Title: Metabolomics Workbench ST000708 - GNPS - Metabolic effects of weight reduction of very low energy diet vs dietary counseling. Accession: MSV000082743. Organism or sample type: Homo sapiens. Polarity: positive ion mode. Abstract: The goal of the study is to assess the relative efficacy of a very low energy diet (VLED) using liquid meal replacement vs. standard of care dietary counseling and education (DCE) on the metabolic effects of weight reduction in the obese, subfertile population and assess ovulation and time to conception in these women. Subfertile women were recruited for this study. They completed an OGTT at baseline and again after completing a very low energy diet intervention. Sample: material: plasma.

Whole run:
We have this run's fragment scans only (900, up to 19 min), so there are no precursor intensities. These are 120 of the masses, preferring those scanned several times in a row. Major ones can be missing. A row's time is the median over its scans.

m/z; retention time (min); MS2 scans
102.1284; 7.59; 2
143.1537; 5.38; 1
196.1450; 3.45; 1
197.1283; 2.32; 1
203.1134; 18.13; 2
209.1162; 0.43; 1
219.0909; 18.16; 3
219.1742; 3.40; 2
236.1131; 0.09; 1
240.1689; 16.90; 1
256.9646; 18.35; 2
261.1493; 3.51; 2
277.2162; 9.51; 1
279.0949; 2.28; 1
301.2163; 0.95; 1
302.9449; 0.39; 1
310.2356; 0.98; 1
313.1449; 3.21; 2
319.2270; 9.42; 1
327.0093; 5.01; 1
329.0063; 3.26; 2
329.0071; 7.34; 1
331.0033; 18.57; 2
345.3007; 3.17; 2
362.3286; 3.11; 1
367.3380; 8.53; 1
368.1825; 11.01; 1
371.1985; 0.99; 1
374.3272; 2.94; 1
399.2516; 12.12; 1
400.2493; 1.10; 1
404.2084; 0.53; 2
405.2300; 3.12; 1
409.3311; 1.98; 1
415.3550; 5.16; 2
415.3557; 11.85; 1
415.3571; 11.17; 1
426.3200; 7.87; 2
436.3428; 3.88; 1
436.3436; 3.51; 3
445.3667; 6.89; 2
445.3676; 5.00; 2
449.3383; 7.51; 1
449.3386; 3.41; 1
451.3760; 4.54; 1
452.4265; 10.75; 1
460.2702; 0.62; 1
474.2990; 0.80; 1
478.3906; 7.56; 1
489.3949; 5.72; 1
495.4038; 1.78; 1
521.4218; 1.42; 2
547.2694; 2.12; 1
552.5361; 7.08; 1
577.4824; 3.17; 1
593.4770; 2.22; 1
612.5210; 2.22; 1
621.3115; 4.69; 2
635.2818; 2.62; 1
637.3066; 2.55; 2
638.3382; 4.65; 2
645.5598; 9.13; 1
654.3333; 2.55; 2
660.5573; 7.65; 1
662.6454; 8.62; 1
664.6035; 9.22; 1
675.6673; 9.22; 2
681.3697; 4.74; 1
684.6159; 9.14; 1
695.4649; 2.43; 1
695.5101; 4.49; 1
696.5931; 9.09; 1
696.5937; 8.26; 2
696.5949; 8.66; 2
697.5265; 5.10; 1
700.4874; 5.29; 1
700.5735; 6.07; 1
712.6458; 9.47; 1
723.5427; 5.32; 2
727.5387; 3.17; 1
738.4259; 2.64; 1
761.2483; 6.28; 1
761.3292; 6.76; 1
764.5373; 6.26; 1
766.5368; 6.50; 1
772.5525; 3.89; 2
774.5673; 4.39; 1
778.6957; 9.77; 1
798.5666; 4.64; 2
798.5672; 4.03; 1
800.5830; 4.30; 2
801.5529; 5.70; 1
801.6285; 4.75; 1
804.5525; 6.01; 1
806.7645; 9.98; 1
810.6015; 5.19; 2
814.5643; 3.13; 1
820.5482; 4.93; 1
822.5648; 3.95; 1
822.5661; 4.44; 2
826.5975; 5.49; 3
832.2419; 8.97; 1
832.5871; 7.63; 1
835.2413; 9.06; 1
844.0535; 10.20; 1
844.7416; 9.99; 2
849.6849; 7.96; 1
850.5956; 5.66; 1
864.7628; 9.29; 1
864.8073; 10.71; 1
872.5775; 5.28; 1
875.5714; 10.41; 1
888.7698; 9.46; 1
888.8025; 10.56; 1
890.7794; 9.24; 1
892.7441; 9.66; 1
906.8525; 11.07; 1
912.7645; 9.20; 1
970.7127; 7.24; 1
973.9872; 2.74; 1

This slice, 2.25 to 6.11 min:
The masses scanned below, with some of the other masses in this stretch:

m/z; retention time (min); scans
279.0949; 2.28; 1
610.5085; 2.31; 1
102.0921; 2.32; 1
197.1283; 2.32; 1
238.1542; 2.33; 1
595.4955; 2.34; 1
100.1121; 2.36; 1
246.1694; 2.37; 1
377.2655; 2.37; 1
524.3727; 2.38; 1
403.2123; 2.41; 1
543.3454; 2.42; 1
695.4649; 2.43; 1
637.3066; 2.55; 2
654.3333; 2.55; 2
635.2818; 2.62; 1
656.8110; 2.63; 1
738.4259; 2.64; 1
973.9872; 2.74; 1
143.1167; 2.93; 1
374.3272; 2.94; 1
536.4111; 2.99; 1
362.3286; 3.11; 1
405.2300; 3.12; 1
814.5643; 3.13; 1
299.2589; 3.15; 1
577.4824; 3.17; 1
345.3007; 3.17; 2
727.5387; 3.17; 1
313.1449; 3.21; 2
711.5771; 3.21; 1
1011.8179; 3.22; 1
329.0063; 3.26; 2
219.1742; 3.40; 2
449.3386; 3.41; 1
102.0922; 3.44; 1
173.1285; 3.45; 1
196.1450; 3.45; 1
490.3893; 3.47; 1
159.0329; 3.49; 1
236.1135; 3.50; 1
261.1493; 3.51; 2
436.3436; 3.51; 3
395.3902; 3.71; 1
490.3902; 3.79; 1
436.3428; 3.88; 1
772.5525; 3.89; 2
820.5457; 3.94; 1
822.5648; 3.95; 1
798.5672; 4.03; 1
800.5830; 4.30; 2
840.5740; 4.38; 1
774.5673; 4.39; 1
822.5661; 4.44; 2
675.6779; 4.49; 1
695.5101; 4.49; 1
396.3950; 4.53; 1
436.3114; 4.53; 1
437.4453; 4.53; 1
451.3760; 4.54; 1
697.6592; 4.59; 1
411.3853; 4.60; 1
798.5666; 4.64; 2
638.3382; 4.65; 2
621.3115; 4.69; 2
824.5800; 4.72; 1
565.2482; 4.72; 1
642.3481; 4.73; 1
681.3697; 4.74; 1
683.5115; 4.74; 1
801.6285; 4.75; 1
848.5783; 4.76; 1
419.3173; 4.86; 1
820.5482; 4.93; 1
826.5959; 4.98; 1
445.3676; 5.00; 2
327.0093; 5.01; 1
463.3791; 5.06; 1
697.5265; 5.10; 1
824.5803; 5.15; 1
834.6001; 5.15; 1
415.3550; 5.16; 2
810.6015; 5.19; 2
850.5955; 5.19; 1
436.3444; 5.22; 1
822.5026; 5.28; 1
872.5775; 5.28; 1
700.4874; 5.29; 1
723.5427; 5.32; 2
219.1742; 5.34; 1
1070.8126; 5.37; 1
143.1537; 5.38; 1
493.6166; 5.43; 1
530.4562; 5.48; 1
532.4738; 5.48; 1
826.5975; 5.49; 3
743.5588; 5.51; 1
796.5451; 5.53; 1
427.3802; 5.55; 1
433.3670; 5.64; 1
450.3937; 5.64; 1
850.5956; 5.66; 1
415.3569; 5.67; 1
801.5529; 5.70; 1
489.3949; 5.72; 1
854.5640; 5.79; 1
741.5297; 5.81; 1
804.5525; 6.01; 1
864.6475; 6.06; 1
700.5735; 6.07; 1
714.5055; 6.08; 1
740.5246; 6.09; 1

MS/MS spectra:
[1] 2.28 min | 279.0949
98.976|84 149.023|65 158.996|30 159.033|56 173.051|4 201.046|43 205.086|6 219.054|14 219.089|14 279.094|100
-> The ion is C18H16OP+. Some main peaks are unassigned, so the spectrum may be mixed.

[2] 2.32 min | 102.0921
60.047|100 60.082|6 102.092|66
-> Ion formula probably C5H12NO+. Some main peaks are unassigned, so the spectrum may be mixed.

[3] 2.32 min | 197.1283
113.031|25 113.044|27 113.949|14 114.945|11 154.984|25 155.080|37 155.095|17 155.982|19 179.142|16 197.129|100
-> Ion formula probably C10H17N2O2+. A better scan would help confirm this.

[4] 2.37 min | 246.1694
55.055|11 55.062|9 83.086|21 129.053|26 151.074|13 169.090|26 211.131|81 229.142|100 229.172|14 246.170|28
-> Ion formula probably C12H24NO4+. This spectrum alone may not be enough to confirm it.

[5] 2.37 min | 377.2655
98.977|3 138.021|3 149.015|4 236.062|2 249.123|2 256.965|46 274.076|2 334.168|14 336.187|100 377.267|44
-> Ion formula probably C21H38NaO4+. This ion alone may not settle the call. Some main peaks are unassigned, so the spectrum may be mixed.

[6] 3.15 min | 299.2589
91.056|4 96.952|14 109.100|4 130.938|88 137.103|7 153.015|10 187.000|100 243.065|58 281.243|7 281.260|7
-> The ion is C18H35O3+. A better scan would help confirm this. Some main peaks are unassigned, so the spectrum may be mixed.

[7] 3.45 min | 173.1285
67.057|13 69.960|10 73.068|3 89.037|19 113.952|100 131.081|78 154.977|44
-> Neutral losses: C3H6 to 131.081. Low-mass fragments fit 131.081 C5H11N2O2+.

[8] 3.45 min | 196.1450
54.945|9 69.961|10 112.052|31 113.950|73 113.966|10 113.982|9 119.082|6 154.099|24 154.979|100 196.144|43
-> Ion formula probably C10H18N3O+. This ion alone may not settle the call. Some main peaks are unassigned, so the spectrum may be mixed.

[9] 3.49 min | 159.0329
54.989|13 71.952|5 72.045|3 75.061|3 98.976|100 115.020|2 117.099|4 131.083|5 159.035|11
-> Reads as inorganic or metal-containing ion. Estimated probability 0.80.

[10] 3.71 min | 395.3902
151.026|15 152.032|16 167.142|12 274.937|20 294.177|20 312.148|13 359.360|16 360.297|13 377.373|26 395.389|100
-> The ion is C26H51O2+. A better scan would help confirm this.

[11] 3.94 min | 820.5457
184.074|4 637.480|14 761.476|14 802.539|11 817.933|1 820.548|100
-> Assigned product ions: 802.539 C44H78NNaO8P+, 761.476 C41H71NaO9P+. Likely the lipid PC 36:4;O (C44H80NO9P, [M+Na]+). Estimated probability 0.86.

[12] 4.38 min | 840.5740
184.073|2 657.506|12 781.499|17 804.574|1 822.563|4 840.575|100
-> Neutral losses: H2O to 822.563, C3H9N to 781.499.

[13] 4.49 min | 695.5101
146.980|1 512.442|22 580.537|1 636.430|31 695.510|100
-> The ion is C37H73N2NaO6P+. A better scan would help confirm this.

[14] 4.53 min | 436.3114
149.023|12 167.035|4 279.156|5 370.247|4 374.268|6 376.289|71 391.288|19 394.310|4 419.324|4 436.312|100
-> Formula candidates: C22H46NO5S+, score 0.13. Neutral losses: CH3NO to 391.288, C2H4O2 to 376.289.

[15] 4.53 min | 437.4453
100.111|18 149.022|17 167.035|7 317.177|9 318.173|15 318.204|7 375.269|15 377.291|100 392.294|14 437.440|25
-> Ion formula probably C28H57N2O+. A better scan would help confirm this.

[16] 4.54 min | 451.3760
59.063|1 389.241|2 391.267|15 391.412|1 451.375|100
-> The ion is C26H52NaO4+. This ion alone may not settle the call.

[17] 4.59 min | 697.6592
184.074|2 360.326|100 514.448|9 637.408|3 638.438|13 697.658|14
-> Ion formula probably C44H86N2NaO2+. Estimated probability 0.89.

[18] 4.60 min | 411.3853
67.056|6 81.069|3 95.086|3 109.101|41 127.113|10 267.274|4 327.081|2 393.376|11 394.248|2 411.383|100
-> Ion formula probably C26H51O3+. A better scan would help confirm this. Estimated probability 0.72.

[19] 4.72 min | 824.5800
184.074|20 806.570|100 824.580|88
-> Ion formula probably C46H83NO9P+. This ion alone may not settle the call. Estimated probability 0.55.

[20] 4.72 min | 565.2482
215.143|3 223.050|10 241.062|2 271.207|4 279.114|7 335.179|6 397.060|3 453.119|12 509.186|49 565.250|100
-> Assigned product ions: 509.186 C25H35O7P2+, 279.114 C15H20O3P+, 271.207 C19H27O+, 223.050 C4H17O6P2+. Ion formula probably C29H43O7P2+. Estimated probability 0.58.

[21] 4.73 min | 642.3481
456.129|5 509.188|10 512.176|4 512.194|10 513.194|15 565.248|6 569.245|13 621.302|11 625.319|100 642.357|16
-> Formula candidates: C32H52NO12+, score 0.37; C36H48F3N3O2P+, score 0.09. Neutral losses: NH3 to 625.319.

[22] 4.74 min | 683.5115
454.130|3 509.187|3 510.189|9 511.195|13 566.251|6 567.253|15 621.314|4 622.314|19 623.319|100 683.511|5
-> Ion formula probably C36H73N2NaO6P+. Some main peaks are unassigned, so the spectrum may be mixed.

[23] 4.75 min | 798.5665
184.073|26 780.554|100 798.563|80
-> Peaks explained: 780.554 C44H79NO8P+, 184.073 C5H15NO4P+. Likely formula C44H80NO9P ([M+H]+, ion C44H81NO9P+). Estimated probability 0.89. Class: Glycerophospholipids.

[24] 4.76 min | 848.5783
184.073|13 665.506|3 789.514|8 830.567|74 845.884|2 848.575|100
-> Likely the lipid PC 40:7;O (C48H82NO9P, [M+H]+). A better scan would help confirm this. Estimated probability 0.70.

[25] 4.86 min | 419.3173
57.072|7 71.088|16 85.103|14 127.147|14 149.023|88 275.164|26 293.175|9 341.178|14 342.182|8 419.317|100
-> Ion formula probably C26H43O4+. This ion alone may not settle the call. Estimated probability 0.81.

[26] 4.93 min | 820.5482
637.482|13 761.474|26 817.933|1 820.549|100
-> Ion formula probably C44H80NNaO9P+. Estimated probability 0.75. Class: Glycerophospholipids.

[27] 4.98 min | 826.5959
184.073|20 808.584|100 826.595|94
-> Assigned product ions: 808.584 C46H83NO8P+, 184.073 C5H15NO4P+. Likely formula C46H84NO9P ([M+H]+, ion C46H85NO9P+). Estimated probability 0.75.

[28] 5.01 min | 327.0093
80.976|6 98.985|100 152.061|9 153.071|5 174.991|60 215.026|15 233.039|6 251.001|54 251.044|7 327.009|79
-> Ion formula probably C9H19Cl3O4P+. A better scan would help confirm this.

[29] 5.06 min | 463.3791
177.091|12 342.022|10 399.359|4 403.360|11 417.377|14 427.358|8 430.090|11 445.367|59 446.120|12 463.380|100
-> Fragments: 445.367 C29H49O3+, 427.358 C29H47O2+, 177.091 C11H13O2+. Likely formula C29H50O4 ([M+H]+, ion C29H51O4+). Estimated probability 0.72.
Chance of each structure for C29H50O4 [M+H]+: 15% Alpha-Tocospiro A, CC(=O)C1(O)C(C)=C(C)C(=O)C12CCC(C)(CCCC(C)CCCC(C)CCCC(C)C)O2; 15% CC(=O)C12OC(C)(CCCC(C)CCCC(C)CCCC(C)C)CCC1(O)C(=O)C(C)=C2C; 9% CC1=C(C)C(=O)C2(CCC(C)(O)CCCC(C)CCCC(C)CCCC(C)C)OC2(C)C1=O; 4% CCCCCCCCCCCCCCCCC(C)(O)CCC12OC1(C)C(=O)C(C)=C(C)C2=O; 57% other

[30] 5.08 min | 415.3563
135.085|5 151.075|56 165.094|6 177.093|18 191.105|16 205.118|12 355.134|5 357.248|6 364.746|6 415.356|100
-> Ion formula probably C28H47O2+. A better scan would help confirm this.

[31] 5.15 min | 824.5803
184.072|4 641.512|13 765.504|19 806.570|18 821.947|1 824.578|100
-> Fragment formulas: 806.570 C46H81NO8P+, 765.504 C43H74O9P+. A weak lead: PC 38:5;O, C46H82NO9P, [M+H]+. Estimated probability 0.59.

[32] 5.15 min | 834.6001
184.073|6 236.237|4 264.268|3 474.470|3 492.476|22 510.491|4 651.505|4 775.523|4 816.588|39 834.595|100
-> Assigned product ions: 816.588 C44H82NO12+, 775.523 C41H75O13+, 651.505 C35H71O10+, 510.491 C32H64NO3+, 492.476 C32H62NO2+, 236.237 C16H30N+. A weak lead: Hex2Cer 32:1;O2, C44H83NO13, [M+H]+. Estimated probability 0.57.

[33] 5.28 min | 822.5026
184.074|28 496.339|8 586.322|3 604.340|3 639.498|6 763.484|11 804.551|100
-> Ion formula probably C48H69N3NaO7+. This ion alone may not settle the call.

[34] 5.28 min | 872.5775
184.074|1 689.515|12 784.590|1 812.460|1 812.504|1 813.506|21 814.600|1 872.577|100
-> Likely the lipid PC 40:6;O (C48H84NO9P, [M+Na]+). Estimated probability 0.83.

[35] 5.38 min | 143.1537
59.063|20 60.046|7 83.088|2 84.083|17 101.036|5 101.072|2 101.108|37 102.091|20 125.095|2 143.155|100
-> Ion formula probably C8H19N2+. This spectrum alone may not be enough to confirm it.

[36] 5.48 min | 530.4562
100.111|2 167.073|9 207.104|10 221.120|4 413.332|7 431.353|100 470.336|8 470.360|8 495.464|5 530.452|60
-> Formula candidates: C34H60NO3+, score 0.18.

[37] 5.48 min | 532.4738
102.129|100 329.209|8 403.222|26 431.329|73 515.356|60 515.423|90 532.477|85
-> Ion formula probably C34H62NO3+.

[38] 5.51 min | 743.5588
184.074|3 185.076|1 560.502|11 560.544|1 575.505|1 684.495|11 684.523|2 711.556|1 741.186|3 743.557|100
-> A weak lead: SM 34:1;O3, C39H79N2O7P, [M+Na]+. What was isolated is the M+2 isotope of that ion. Estimated probability 0.55.

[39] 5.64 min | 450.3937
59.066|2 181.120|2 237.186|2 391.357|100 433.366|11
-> Formula candidates: C28H52NO3+, score 0.75. Under C28H52NO3+: assigned product ions: 433.366 C28H49O3+, 391.357 C26H47O2+. Neutral losses: NH3 to 433.366.

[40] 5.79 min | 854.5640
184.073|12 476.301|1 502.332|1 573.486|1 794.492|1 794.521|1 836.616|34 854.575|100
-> Ion formula probably C48H82NNaO8P+. This ion alone may not settle the call.

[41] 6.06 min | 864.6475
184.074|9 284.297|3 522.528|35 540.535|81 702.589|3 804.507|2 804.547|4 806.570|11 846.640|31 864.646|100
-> Ion formula probably C46H90NO13+. This spectrum alone may not be enough to confirm it. Estimated probability 0.68.

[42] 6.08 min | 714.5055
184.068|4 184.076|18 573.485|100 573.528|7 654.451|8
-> Assigned product ions: 654.451 C36H65NO7P+, 573.485 C37H65O4+, 184.076 C12H10NO+. Ion formula probably C39H73NO8P+. Estimated probability 0.82. Class: Glycerophospholipids.

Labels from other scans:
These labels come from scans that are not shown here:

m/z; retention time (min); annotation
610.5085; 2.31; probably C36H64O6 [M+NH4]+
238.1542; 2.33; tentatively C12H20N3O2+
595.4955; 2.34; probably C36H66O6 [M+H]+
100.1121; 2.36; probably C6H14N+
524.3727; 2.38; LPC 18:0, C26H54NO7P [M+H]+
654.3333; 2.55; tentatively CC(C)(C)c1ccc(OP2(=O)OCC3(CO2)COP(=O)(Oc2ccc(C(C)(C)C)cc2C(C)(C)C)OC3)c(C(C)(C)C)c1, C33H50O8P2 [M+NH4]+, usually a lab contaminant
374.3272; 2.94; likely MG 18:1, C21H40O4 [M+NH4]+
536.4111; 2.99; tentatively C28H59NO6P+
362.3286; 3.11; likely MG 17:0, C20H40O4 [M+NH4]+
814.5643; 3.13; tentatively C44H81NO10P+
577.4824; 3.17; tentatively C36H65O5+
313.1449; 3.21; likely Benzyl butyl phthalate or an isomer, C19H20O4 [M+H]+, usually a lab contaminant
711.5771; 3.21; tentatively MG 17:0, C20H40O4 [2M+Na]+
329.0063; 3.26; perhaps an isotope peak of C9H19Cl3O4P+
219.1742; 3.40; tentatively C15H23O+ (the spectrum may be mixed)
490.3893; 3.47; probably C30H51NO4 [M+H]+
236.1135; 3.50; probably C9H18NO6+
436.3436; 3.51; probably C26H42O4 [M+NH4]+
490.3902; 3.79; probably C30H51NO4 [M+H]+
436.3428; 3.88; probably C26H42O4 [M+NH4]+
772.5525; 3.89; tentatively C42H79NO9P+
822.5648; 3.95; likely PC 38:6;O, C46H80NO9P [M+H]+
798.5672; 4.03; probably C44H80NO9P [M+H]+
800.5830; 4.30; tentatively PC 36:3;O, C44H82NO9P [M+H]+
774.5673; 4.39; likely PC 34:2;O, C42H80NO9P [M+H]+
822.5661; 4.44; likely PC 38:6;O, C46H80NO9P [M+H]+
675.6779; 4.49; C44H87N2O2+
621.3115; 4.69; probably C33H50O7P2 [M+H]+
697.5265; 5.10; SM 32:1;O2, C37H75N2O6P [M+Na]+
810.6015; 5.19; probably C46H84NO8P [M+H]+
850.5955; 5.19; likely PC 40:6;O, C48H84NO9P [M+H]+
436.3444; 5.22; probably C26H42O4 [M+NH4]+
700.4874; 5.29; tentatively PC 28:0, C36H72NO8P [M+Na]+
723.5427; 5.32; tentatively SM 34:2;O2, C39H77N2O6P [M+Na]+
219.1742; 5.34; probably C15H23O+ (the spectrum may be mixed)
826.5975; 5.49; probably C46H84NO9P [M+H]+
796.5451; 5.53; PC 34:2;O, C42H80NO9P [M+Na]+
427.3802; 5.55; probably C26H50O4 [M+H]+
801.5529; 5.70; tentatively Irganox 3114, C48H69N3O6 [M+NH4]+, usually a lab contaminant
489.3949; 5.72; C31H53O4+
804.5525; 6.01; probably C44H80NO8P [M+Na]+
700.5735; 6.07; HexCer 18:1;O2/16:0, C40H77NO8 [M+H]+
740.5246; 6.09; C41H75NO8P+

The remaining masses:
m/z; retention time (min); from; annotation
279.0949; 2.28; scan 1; probably C18H16OP+ (the spectrum may be mixed)
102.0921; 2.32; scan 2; tentatively C5H12NO+ (the spectrum may be mixed)
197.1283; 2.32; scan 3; tentatively C10H17N2O2+
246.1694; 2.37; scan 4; tentatively C12H24NO4+
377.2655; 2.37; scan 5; tentatively C21H38NaO4+ (the spectrum may be mixed)
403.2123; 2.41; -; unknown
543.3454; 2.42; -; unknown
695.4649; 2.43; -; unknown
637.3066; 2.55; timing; probably [M+H]+ of the molecule that gives 654.3333 (C33H50O8P2), usually a lab contaminant
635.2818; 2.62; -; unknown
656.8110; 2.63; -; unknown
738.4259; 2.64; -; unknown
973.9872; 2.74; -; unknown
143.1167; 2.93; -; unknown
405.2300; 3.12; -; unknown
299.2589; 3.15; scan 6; probably C18H35O3+ (the spectrum may be mixed)
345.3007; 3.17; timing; probably [M+H]+ of the molecule that gives 362.3286 (likely MG 17:0)
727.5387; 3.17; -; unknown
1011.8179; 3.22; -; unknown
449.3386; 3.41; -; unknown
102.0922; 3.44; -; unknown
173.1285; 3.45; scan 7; unknown
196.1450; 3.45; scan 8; tentatively C10H18N3O+ (the spectrum may be mixed)
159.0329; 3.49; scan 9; probably an inorganic or metal-containing ion
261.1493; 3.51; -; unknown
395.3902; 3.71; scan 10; probably C26H51O2+
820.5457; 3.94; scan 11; likely PC 36:4;O, C44H80NO9P [M+Na]+
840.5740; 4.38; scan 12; unknown
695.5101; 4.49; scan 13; probably C37H73N2NaO6P+
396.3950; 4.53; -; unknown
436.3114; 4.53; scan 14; unknown
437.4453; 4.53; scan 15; tentatively C28H57N2O+
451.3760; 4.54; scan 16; probably C26H52NaO4+
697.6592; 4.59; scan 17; tentatively C44H86N2NaO2+
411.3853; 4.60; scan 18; tentatively C26H51O3+
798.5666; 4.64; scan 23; probably C44H80NO9P [M+H]+
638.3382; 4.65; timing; probably [M+NH4]+ of the molecule that gives 621.3115 (C33H50O7P2)
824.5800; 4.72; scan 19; tentatively C46H83NO9P+
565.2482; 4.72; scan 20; tentatively C29H43O7P2+
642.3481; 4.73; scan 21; unknown
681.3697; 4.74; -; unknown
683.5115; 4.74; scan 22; tentatively C36H73N2NaO6P+ (the spectrum may be mixed)
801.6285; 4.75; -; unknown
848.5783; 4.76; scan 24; likely PC 40:7;O, C48H82NO9P [M+H]+
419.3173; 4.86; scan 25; tentatively C26H43O4+
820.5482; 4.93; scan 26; tentatively C44H80NNaO9P+
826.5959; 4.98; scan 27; probably C46H84NO9P [M+H]+
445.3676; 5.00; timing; probably [M+H-H2O]+ of the molecule that gives 463.3791 (C29H50O4)
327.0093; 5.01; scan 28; tentatively C9H19Cl3O4P+
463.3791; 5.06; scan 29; probably C29H50O4 [M+H]+
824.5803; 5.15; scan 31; tentatively PC 38:5;O, C46H82NO9P [M+H]+
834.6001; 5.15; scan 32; tentatively Hex2Cer 32:1;O2, C44H83NO13 [M+H]+
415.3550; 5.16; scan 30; tentatively C28H47O2+
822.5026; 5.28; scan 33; tentatively C48H69N3NaO7+
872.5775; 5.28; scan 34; likely PC 40:6;O, C48H84NO9P [M+Na]+
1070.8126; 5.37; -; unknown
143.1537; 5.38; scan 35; tentatively C8H19N2+
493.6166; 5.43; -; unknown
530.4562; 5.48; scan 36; unknown
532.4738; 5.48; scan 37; tentatively C34H62NO3+
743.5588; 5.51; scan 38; perhaps an isotope peak of C39H79N2NaO7P+
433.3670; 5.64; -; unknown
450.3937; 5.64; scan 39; unknown
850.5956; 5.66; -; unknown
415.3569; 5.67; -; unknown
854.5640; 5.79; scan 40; tentatively C48H82NNaO8P+
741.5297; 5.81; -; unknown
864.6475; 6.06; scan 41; tentatively C46H90NO13+
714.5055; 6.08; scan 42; tentatively C39H73NO8P+

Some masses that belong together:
- At 2.55 min, 2 masses probably come from one molecule, tentatively CC(C)(C)c1ccc(OP2(=O)OCC3(CO2)COP(=O)(Oc2ccc(C(C)(C)C)cc2C(C)(C)C)OC3)c(C(C)(C)C)c1 (C33H50O8P2), usually a lab contaminant: 654.3333 [M+NH4]+ and 637.3066 [M+H]+.
- At 3.11 min, 2 masses probably come from one molecule, likely MG 17:0 (C20H40O4): 362.3286 [M+NH4]+ and 345.3007 [M+H]+.
- At 4.69 min, 2 masses probably come from one molecule, C33H50O7P2: 621.3115 [M+H]+ and 638.3382 [M+NH4]+.
- At 5.06 min, 2 masses probably come from one molecule, C29H50O4: 463.3791 [M+H]+ and 445.3676 [M+H-H2O]+.